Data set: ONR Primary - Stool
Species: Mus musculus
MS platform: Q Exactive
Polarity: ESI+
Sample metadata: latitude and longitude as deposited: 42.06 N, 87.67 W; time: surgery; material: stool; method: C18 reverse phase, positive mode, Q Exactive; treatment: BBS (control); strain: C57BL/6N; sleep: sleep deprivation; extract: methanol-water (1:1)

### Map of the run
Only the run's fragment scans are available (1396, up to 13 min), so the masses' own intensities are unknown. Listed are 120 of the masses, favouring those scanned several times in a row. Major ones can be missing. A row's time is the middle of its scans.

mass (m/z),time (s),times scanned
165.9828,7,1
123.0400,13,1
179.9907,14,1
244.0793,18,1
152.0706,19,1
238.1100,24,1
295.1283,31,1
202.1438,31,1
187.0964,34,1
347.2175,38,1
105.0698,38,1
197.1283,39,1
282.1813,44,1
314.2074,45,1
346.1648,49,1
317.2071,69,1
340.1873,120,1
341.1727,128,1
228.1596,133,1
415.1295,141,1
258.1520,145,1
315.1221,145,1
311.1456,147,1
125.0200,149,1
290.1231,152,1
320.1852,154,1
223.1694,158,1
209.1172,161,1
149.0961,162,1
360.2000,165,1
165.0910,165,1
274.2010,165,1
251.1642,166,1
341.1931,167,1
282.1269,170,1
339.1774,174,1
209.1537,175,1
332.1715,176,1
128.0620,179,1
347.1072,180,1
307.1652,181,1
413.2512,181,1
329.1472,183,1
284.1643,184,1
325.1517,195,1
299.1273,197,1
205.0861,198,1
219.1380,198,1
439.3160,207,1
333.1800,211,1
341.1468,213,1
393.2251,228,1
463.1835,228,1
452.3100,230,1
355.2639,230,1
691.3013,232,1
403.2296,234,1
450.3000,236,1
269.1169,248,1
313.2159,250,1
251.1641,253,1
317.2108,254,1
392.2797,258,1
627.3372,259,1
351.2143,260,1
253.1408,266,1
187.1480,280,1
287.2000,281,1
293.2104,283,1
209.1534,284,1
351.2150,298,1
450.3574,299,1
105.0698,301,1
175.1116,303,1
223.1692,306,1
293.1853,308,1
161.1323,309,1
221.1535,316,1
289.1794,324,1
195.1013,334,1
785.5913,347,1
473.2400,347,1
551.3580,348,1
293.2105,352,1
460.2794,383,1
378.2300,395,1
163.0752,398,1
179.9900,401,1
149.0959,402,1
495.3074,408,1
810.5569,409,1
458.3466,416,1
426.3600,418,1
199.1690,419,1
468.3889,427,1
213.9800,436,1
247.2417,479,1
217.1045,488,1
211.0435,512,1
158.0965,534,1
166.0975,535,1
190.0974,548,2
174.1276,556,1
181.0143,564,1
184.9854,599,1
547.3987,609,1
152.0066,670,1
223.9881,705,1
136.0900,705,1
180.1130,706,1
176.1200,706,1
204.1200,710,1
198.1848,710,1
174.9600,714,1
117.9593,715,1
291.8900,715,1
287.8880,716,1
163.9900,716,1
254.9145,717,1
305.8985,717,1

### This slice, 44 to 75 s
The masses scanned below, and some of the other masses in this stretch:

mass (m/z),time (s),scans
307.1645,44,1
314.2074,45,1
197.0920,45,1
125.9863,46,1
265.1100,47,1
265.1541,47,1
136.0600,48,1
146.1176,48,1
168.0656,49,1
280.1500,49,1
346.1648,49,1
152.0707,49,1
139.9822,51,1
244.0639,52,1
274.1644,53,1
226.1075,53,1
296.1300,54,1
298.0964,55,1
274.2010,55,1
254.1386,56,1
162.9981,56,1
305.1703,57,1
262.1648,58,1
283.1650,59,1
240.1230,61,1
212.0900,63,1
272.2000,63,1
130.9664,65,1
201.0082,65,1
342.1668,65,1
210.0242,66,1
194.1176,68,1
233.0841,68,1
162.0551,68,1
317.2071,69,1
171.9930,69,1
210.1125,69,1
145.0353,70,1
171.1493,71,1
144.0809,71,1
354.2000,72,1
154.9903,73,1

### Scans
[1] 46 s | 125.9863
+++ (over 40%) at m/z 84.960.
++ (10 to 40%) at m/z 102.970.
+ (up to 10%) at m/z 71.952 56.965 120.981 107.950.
Probably not a sample metabolite as such: calcium adduct ion, CaC3H4NO2+. Confidence 0.65.

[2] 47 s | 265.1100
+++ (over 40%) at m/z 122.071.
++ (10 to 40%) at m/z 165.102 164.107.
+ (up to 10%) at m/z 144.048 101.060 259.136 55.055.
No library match. No confident formula. Low-mass fragments fit 164.107 C10H14NO+, 122.071 C6H8N3+, 101.060 C5H9O2+, 55.055 C4H7+.

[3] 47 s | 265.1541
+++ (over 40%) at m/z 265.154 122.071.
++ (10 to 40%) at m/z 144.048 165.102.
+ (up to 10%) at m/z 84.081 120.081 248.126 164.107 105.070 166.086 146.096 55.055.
Tentative composition C14H21N2O3+. This ion alone may not settle the call.

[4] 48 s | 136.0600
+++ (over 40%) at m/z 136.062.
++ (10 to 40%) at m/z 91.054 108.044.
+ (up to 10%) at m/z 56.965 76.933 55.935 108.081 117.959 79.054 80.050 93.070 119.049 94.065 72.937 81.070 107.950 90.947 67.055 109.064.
Tentative composition C4H10NO4+. May be an in-source fragment.

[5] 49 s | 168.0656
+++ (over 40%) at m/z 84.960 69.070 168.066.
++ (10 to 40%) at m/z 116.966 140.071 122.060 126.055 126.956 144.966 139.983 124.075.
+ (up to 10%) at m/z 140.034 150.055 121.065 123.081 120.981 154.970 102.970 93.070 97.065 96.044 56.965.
Composition C8H10NO3+; not identified further. This scan alone may not settle the call.

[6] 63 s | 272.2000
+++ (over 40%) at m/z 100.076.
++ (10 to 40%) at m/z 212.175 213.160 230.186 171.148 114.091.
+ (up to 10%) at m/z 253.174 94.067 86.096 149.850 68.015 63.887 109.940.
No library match. No confident formula. Low-mass fragments fit 114.091 C6H12NO+, 100.076 C5H10NO+, 86.096 C5H12N+.

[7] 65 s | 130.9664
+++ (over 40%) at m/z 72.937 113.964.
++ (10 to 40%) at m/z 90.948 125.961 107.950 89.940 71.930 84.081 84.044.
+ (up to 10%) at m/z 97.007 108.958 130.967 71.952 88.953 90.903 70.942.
Reads as inorganic or metal-containing ion. Confidence 0.80.

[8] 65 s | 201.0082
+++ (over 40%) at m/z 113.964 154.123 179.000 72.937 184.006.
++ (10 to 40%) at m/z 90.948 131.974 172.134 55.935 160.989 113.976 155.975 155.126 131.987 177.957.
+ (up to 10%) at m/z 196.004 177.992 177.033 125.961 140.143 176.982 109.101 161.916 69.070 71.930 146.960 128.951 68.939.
Probably not a sample metabolite as such: iron adduct ion, FeC6H11NO3+. Confidence 0.94.

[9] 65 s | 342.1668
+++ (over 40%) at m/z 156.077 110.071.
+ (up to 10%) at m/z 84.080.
Tentative composition C15H24N3O6+. This scan alone may not settle the call. Confidence 0.70.
Peaks: 84.080: C5H10N+; 110.071: C5H8N3+; 156.077: C6H10N3O2+

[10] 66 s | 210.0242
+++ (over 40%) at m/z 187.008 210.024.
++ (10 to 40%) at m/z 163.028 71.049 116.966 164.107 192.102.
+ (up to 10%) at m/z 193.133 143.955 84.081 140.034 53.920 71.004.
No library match. No confident formula. Low-mass fragments fit 140.034 C6H6NO3+.

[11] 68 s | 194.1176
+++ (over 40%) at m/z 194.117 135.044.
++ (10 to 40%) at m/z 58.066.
C11H16NO2+; most likely C11H16NO2 as [M]+. No structure assigned. Confidence 0.88.
Peaks: 58.066: C3H8N+; 135.044: C8H7O2+ (C3H9N lost); 194.117: C11H16NO2+ (precursor)
Structure candidates for C11H16NO2 [M]+, most likely first: (4-carboxyphenyl)methyl-trimethylazanium, C[N+](C)(C)Cc1ccc(C(=O)O)cc1, p=0.50; (3-carboxyphenyl)methyl-trimethylazanium, C[N+](C)(C)Cc1cccc(C(=O)O)c1, p=0.06; none of these, p=0.44

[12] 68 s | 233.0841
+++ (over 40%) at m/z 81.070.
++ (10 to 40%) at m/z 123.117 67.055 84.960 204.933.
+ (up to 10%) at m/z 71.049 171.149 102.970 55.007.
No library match. Tentative formulas, best first: C10H17O4S+, score 0.68. Top candidate: [M+H]+ of C10H16O4S. Under C10H17O4S+: assigned product ions: 123.117 C9H15+, 81.070 C6H9+, 71.049 C4H7O+, 67.055 C5H7+.

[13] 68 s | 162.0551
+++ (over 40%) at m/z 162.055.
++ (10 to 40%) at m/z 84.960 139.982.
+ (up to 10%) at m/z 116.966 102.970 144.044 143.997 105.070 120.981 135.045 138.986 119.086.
Reads as metal adduct ion. Confidence 0.53.

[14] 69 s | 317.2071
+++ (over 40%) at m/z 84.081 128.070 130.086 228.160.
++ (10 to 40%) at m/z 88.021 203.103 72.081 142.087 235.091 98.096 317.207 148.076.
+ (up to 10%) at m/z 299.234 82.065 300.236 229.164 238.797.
C15H29N2O5+; most likely C15H28N2O5 as [M+H]+. No structure assigned. Confidence 0.84. Class: Carboxylic acids and derivatives.
Peaks: 72.081: C4H10N+; 82.065: C5H8N+; 84.081: C5H10N+; 98.096: C6H12N+; 128.070: C6H10NO2+; 130.086: C6H12NO2+; 142.087: C7H12NO2+; 148.076: C9H10NO+; 203.103: C8H15N2O4+; 228.160: C12H22NO3+ (C3H7NO2 lost); 317.207: C15H29N2O5+ (precursor)

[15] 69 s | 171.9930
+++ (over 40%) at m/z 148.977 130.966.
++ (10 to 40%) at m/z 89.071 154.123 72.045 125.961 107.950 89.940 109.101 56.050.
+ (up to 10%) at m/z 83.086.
Reads as inorganic or metal-containing ion. Confidence 0.80.

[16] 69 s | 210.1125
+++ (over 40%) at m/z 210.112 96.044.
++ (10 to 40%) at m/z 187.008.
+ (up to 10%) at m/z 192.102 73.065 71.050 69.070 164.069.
Tentative composition C11H16NO3+. Confidence 0.58.
Peaks: 69.070: C5H9+; 71.050: C4H7O+; 73.065: C4H9O+; 96.044: C5H6NO+; 192.102: C11H14NO2+ (H2O lost); 210.112: C11H16NO3+ (precursor)
Structure candidates for C11H15NO3 [M+H]+, most likely first: 6-(4-oxo-1-pyridinyl)hexanoic acid, O=C(O)CCCCCn1ccc(=O)cc1, p=0.11; 6-pyridin-3-yloxyhexanoic acid, O=C(O)CCCCCOc1cccnc1, p=0.05; none of these, p=0.84

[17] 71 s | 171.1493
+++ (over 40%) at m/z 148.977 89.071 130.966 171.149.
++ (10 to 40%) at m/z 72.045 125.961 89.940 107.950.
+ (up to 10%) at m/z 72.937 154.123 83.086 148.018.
Tentative composition C9H19N2O+. Some main peaks are unassigned, so the spectrum may be mixed.

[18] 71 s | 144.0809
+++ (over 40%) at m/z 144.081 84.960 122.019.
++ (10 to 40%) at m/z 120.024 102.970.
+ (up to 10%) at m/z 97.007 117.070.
Tentative composition C10H10N+. The call may need more than this one scan. Some main peaks are unassigned, so the spectrum may be mixed.

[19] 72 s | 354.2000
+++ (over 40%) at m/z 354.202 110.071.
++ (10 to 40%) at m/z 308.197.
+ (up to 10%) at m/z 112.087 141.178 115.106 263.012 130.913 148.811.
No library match. No confident formula. Low-mass fragments fit 112.087 C5H10N3+, 110.071 C5H8N3+.

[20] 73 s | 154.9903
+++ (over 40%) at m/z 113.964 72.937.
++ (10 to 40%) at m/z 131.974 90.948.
Reads as inorganic or metal-containing ion. Confidence 0.80.

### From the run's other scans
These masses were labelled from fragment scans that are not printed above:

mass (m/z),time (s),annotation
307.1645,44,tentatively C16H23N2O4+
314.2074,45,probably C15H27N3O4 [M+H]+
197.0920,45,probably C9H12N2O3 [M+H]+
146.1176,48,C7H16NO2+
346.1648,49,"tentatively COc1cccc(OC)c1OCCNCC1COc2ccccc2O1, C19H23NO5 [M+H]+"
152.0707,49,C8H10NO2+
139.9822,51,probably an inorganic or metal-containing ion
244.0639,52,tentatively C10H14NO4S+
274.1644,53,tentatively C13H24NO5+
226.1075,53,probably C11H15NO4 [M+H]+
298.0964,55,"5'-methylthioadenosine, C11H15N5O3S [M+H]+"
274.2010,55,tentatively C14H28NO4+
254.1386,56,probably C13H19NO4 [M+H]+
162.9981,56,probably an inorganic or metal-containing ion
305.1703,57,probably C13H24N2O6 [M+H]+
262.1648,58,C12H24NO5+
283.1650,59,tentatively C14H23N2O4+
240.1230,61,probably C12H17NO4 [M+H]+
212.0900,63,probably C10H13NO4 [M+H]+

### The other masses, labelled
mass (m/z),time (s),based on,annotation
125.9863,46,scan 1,probably a calcium adduct ion
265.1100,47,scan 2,not assigned
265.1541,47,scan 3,tentatively C14H21N2O3+
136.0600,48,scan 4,tentatively C4H10NO4+
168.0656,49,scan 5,probably C8H10NO3+
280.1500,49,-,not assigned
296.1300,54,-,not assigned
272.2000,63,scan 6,not assigned
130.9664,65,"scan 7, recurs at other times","probably an inorganic or metal-containing ion (perhaps background, or a peak's tail)"
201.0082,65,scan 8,probably an iron adduct ion
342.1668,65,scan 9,tentatively C15H24N3O6+
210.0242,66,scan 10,not assigned
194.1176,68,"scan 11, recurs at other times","probably C11H16NO2 [M]+ (perhaps background, or a peak's tail)"
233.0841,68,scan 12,not assigned
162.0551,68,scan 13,probably a metal adduct ion
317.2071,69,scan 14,probably C15H28N2O5 [M+H]+
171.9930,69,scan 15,probably an inorganic or metal-containing ion
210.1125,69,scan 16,tentatively C11H16NO3+
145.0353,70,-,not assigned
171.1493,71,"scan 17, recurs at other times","tentatively C9H19N2O+ (the spectrum may be mixed) (perhaps background, or a peak's tail)"
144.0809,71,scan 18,tentatively C10H10N+ (the spectrum may be mixed)
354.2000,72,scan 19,not assigned
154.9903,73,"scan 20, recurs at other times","probably an inorganic or metal-containing ion (perhaps background, or a peak's tail)"